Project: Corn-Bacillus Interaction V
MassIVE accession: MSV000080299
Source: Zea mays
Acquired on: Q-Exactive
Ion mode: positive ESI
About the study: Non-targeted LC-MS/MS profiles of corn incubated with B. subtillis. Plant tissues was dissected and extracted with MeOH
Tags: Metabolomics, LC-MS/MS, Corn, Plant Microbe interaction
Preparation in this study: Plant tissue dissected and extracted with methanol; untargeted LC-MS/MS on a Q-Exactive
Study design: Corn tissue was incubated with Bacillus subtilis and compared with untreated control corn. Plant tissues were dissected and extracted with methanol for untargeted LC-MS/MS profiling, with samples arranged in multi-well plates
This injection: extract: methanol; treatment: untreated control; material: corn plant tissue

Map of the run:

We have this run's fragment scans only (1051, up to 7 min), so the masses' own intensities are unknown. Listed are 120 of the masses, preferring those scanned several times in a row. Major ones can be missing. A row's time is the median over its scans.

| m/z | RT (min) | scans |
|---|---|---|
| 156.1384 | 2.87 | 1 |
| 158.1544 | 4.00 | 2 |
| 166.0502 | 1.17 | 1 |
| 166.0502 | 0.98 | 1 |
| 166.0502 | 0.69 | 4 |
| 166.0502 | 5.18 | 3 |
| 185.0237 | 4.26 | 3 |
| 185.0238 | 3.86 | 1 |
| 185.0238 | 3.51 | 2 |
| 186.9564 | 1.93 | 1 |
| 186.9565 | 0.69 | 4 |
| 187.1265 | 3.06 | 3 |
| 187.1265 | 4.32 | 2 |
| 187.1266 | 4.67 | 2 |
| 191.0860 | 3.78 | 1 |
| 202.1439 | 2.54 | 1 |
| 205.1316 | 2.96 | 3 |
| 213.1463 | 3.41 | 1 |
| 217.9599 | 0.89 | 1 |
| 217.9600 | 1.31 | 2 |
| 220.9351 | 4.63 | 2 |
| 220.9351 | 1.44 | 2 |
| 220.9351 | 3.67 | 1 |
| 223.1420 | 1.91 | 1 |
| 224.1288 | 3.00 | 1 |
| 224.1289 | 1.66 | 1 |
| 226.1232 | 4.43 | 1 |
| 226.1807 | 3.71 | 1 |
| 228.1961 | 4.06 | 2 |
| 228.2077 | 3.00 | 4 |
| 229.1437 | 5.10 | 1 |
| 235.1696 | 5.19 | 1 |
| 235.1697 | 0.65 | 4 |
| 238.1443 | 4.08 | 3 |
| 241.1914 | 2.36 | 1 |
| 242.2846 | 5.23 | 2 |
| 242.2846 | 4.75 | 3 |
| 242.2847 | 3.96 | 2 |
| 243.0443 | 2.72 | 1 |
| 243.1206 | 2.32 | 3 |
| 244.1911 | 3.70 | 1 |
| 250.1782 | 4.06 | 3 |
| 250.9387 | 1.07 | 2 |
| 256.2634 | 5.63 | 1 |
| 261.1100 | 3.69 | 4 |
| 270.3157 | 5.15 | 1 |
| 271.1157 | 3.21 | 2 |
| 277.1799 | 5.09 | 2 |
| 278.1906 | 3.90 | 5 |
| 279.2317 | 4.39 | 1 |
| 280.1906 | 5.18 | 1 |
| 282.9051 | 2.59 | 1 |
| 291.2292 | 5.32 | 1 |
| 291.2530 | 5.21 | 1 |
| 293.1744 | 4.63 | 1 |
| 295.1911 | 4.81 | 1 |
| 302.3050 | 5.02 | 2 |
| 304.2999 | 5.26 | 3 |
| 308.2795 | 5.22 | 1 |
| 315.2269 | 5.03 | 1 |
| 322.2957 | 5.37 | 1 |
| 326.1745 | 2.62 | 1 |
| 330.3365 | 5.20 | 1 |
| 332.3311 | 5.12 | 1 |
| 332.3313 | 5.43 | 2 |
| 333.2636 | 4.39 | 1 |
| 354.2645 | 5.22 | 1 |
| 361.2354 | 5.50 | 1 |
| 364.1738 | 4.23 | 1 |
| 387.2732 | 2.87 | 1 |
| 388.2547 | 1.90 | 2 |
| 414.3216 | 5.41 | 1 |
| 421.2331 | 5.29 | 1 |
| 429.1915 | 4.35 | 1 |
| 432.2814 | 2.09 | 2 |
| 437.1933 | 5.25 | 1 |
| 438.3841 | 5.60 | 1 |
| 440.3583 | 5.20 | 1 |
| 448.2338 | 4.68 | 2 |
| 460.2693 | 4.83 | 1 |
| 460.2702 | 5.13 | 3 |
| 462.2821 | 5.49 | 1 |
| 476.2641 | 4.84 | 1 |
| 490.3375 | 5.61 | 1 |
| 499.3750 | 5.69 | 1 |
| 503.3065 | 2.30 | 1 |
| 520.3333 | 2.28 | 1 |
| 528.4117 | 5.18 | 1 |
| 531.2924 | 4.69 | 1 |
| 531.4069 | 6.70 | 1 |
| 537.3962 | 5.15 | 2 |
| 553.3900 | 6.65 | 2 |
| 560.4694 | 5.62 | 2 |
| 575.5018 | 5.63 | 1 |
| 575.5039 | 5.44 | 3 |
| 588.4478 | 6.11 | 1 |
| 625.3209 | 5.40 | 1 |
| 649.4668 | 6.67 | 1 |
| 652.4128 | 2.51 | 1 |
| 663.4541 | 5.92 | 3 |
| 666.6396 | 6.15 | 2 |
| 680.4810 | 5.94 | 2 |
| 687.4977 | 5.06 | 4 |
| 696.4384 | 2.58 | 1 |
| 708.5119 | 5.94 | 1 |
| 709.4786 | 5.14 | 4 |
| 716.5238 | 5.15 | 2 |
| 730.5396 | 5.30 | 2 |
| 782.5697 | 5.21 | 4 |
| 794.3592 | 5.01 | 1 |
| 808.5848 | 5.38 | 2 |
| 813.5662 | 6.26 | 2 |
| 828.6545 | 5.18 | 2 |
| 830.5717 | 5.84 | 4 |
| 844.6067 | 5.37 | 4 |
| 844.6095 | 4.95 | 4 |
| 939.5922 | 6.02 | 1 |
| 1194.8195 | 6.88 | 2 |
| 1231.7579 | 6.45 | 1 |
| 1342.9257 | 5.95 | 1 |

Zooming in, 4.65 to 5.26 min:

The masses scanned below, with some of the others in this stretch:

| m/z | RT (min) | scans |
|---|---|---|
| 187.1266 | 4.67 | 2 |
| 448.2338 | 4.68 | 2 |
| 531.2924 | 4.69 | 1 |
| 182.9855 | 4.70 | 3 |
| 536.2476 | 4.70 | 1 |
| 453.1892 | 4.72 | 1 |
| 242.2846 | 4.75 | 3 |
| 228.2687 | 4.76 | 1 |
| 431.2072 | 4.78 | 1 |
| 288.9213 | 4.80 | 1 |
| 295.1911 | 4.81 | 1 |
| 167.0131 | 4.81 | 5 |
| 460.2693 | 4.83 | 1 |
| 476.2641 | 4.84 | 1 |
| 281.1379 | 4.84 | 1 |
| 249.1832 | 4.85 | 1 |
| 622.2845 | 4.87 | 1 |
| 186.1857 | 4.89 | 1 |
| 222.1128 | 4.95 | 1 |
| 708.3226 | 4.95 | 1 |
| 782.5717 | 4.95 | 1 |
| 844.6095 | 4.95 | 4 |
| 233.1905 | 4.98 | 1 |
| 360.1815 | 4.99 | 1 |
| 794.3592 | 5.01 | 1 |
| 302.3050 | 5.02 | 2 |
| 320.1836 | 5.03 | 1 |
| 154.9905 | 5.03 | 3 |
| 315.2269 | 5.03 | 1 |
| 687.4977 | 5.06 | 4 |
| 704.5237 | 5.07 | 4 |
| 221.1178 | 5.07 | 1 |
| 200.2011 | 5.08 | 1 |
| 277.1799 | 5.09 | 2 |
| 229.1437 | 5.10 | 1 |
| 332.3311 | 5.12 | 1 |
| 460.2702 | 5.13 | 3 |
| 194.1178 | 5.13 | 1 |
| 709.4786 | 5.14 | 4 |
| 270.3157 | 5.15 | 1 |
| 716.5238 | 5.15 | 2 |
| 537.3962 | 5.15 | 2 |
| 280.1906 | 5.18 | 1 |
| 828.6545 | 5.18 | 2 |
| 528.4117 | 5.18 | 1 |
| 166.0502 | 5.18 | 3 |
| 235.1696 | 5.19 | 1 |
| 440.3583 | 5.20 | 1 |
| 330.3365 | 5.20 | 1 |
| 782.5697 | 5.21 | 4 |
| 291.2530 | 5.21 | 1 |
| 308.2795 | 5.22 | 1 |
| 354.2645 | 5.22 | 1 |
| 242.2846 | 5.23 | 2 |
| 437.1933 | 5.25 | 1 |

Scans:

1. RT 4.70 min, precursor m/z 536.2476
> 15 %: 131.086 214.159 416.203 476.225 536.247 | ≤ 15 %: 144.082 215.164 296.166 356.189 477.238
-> Losses from the precursor: C2H4O2 to 476.225. No confident formula. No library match.

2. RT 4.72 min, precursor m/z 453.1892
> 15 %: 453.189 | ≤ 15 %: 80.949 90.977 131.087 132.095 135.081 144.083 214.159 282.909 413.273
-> Ion formula C24H30NaO7+; adduct and structure open. This ion alone may not settle the call.

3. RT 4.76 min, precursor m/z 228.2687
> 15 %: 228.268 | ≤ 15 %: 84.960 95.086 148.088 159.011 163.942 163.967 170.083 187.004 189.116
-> Tentative composition C15H34N+. A better scan would help confirm this.

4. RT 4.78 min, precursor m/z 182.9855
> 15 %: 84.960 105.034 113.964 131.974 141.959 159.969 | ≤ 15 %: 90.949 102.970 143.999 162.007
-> Reads as inorganic or metal-containing ion. Estimated probability 0.80.

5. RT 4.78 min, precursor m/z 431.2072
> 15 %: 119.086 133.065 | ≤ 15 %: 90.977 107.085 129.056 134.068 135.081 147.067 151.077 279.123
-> Tentative composition C24H31O7+. Estimated probability 0.58.
Fragment ions: 107.085 = C8H11+; 119.086 = C9H11+; 133.065 = C9H9O+; 135.081 = C9H11O+; 279.123 = C15H19O5+

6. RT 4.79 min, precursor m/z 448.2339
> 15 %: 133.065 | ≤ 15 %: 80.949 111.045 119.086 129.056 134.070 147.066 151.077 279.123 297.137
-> Likely formula C24H30O7 ([M+NH4]+, ion C24H34NO7+). Estimated probability 0.90. Class: Benzene and substituted derivatives.
Fragment ions: 133.065 = C9H9O+; 279.123 = C15H19O5+

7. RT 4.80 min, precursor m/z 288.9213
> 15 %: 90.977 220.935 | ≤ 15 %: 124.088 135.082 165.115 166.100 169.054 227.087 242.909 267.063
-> Reads as inorganic or metal-containing ion. Estimated probability 0.80.

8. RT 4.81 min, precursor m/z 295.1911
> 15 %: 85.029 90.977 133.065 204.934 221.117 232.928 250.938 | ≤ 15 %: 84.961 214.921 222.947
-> Tentative composition C17H27O4+. This spectrum alone may not be enough to confirm it. Much of the strong signal is not assigned to this ion.

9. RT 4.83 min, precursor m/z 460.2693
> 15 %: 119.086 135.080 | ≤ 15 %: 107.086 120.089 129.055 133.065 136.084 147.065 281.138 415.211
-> Tentative composition C26H38NO6+. A better scan would help confirm this. Estimated probability 0.75.
Fragment ions: 107.086 = C8H11+; 119.086 = C9H11+; 135.080 = C9H11O+; 415.211 = C24H31O6+ (C2H7N lost)

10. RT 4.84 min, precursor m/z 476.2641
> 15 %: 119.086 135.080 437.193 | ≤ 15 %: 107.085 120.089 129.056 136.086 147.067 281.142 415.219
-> No confident formula. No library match.

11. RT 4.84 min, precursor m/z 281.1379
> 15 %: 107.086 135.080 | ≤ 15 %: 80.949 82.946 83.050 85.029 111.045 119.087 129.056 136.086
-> Ion formula C15H21O5+; adduct and structure open. A better scan would help confirm this. Estimated probability 0.97.
Fragment ions: 83.050 = C5H7O+; 85.029 = C4H5O2+; 107.086 = C8H11+; 135.080 = C9H11O+
Ranked candidates for C15H22O6 [M+H-H2O]+: Cc1ccc(C2OC(CO)C(O)C(C(O)CO)O2)cc1C 9%; Cc1ccc(C2OCC(O)C(C(O)C(O)CO)O2)cc1C 5%; other 86%

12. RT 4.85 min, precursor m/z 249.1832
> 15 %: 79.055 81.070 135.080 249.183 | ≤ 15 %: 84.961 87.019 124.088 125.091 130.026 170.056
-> Likely formula C14H26O2 ([M+Na]+, ion C14H26NaO2+). This ion alone may not settle the call. Estimated probability 0.89.
Fragment ions: 79.055 = C6H7+; 81.070 = C6H9+; 249.183 = precursor

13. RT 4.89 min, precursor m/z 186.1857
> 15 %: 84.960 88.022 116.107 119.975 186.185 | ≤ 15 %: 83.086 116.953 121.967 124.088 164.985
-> Likely formula C11H23NO ([M+H]+, ion C11H24NO+).

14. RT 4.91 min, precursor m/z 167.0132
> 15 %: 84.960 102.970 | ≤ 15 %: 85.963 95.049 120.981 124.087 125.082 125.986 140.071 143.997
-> Reads as inorganic or metal-containing ion. Estimated probability 0.80.

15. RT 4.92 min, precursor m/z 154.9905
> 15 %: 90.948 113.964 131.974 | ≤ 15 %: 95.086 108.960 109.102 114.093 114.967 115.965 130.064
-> Reads as inorganic or metal-containing ion. Estimated probability 0.80.

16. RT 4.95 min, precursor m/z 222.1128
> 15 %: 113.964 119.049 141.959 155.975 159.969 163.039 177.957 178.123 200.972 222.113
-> Tentative composition C12H16NO3+. This spectrum alone may not be enough to confirm it. Much of the strong signal is not assigned to this ion.

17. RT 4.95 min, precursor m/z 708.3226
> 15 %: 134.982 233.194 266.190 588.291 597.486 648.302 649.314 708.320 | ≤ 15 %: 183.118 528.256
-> Losses from the precursor: C2H4O2 to 648.302, C6H12O6 to 528.256. No confident formula. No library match.

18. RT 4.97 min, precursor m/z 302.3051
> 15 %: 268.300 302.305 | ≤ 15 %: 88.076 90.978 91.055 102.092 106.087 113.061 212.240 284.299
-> Ion formula C18H40NO2+; adduct and structure open. A better scan would help confirm this.

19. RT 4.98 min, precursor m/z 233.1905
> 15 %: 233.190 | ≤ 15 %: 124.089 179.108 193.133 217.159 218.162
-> Likely formula C16H24O ([M+H]+, ion C16H25O+). Estimated probability 0.81.
Fragment ions: 217.159 = C15H21O+ (CH4 lost); 233.190 = precursor
Ranked candidates for C16H24O [M+H]+: 1-(3,5-ditert-butylphenyl)ethanone, CC(=O)c1cc(C(C)(C)C)cc(C(C)(C)C)c1 11%; p-Octylacetophenone, CCCCCCCCc1ccc(C(C)=O)cc1 4%; other 85%

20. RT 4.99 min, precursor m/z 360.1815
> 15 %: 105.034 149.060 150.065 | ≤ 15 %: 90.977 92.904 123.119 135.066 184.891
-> Tentative composition C20H26NO5+. A better scan would help confirm this. Estimated probability 0.80.
Fragment ions: 105.034 = C7H5O+; 135.066 = C5H11O4+; 149.060 = C9H9O2+

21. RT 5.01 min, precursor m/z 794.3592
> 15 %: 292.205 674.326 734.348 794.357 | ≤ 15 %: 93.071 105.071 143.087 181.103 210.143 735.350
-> No confident formula. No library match.

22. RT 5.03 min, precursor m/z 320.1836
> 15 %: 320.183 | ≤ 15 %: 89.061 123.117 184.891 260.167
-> Tentative composition C16H27NNaO4+. A better scan would help confirm this.

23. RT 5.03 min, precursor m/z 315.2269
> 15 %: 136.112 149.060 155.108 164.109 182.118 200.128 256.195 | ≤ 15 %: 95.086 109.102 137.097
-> Tentative composition C16H31N2O4+. A better scan would help confirm this. Estimated probability 0.87.
Fragment ions: 95.086 = C7H11+; 109.102 = C8H13+; 136.112 = C9H14N+; 137.097 = C9H13O+; 149.060 = C9H9O2+; 182.118 = C10H16NO2+; 200.128 = C10H18NO3+

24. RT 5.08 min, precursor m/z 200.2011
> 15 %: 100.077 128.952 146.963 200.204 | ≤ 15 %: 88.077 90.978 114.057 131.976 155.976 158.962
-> No confident formula. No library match.

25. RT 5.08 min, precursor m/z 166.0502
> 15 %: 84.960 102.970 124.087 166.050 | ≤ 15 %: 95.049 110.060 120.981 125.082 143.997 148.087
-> Ion formula C8H8NO3+; adduct and structure open. A better scan would help confirm this. Much of the strong signal is not assigned to this ion.

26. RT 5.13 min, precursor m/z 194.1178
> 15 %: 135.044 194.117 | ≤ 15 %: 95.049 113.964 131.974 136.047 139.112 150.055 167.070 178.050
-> Likely formula C11H15NO2 ([M+H]+, ion C11H16NO2+). Estimated probability 0.72.
Fragment ions: 95.049 = C6H7O+ (C5H9NO lost); 135.044 = C8H7O2+ (C3H9N lost); 139.112 = C9H15O+ (C2HNO lost); 150.055 = C8H8NO2+ (C3H8 lost); 194.117 = precursor

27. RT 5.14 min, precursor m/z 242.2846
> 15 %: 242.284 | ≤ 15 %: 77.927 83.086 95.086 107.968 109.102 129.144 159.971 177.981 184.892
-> Tentative composition C16H36N+. A better scan would help confirm this.

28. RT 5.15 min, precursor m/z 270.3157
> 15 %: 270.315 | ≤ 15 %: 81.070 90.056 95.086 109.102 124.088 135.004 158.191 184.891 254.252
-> Ion formula C18H40N+; adduct and structure open. A better scan would help confirm this.

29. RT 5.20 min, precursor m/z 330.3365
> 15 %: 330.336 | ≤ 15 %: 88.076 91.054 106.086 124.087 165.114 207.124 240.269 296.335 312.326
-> Ion formula C20H44NO2+; adduct and structure open. A better scan would help confirm this.

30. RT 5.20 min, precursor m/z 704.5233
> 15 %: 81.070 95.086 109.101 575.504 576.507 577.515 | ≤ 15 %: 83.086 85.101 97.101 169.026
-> Likely formula C38H71O8P ([M+NH4]+, ion C38H75NO8P+). Estimated probability 0.96. Class: Glycerophospholipids.
Fragment ions: 81.070 = C6H9+; 83.086 = C6H11+; 85.101 = C6H13+; 95.086 = C7H11+; 97.101 = C7H13+; 109.101 = C8H13+; 169.026 = C4H10O5P+; 575.504 = C37H67O4+

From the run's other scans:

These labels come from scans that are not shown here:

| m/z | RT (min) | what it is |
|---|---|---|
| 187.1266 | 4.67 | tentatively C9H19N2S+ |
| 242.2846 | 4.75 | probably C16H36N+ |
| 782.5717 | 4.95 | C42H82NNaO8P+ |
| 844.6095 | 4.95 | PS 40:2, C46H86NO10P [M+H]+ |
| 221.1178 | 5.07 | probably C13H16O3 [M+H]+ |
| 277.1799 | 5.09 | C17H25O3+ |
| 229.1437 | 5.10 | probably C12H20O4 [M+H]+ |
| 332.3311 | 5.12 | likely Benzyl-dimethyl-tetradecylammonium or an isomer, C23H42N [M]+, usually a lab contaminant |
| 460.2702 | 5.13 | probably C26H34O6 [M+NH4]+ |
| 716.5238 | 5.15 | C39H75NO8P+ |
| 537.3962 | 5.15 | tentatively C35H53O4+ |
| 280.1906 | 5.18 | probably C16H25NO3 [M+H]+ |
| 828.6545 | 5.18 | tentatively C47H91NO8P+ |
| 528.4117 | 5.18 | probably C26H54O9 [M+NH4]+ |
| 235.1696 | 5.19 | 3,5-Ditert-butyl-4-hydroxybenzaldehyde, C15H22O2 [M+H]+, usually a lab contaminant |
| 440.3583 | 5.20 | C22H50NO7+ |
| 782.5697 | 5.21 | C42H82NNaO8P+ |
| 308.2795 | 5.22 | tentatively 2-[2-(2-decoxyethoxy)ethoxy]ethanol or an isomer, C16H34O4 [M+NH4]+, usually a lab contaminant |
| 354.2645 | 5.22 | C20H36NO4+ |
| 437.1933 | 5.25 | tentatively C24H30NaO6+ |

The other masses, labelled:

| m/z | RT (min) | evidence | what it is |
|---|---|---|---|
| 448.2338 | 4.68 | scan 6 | probably C24H30O7 [M+NH4]+ |
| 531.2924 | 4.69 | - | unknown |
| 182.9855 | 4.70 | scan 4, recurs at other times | probably an inorganic or metal-containing ion (perhaps background, or a peak's tail) |
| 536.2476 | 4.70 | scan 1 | unknown |
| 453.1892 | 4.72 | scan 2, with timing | probably [M+Na]+ of the molecule that gives 448.2338 (C24H30O7) |
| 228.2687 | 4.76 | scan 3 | tentatively C15H34N+ |
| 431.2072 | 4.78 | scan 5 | tentatively C24H31O7+ |
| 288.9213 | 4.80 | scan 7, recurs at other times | probably an inorganic or metal-containing ion (perhaps background, or a peak's tail) |
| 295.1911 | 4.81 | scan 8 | tentatively C17H27O4+ (the spectrum may be mixed) |
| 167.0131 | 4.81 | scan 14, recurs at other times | probably an inorganic or metal-containing ion (perhaps background, or a peak's tail) |
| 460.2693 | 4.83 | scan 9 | tentatively C26H38NO6+ |
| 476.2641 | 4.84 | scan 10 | unknown |
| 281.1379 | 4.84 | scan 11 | probably C15H21O5+ |
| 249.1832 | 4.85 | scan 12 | probably C14H26O2 [M+Na]+ |
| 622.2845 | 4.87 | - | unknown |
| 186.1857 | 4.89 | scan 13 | probably C11H23NO [M+H]+ |
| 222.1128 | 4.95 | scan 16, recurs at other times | tentatively C12H16NO3+ (the spectrum may be mixed) (perhaps background, or a peak's tail) |
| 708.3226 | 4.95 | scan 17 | unknown |
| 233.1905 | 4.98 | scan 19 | probably C16H24O [M+H]+ |
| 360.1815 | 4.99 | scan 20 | tentatively C20H26NO5+ |
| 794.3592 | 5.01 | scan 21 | unknown |
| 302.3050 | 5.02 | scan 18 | probably C18H40NO2+ |
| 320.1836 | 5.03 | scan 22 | tentatively C16H27NNaO4+ |
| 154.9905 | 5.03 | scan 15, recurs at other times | probably an inorganic or metal-containing ion (perhaps background, or a peak's tail) |
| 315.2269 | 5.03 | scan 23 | tentatively C16H31N2O4+ |
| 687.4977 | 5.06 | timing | probably [M+H]+ of the molecule that gives 704.5237 (C38H71O8P) |
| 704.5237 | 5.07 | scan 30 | probably C38H71O8P [M+NH4]+ |
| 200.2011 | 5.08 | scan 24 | unknown |
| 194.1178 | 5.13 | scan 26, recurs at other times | probably C11H15NO2 [M+H]+ (perhaps background, or a peak's tail) |
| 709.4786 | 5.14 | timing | probably [M+Na]+ of the molecule that gives 704.5237 (C38H71O8P) |
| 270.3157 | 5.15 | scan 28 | probably C18H40N+ |
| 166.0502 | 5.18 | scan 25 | probably C8H8NO3+ (the spectrum may be mixed) |
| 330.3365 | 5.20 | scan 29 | probably C20H44NO2+ |
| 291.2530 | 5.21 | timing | probably [M+H]+ of the molecule that gives 308.2795 (tentatively 2-[2-(2-decoxyethoxy)ethoxy]ethanol or an isomer), usually a lab contaminant |
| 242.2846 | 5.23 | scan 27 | tentatively C16H36N+ |

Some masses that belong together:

- At 4.68 min, 2 masses probably come from one molecule, C24H30O7: 448.2338 [M+NH4]+ and 453.1892 [M+Na]+.
- At 5.07 min, 3 masses probably come from one molecule, C38H71O8P: 704.5237 [M+NH4]+, 687.4977 [M+H]+ and 709.4786 [M+Na]+.
- At 5.22 min, 2 masses probably come from one molecule, tentatively 2-[2-(2-decoxyethoxy)ethoxy]ethanol or an isomer (C16H34O4), usually a lab contaminant: 308.2795 [M+NH4]+ and 291.2530 [M+H]+.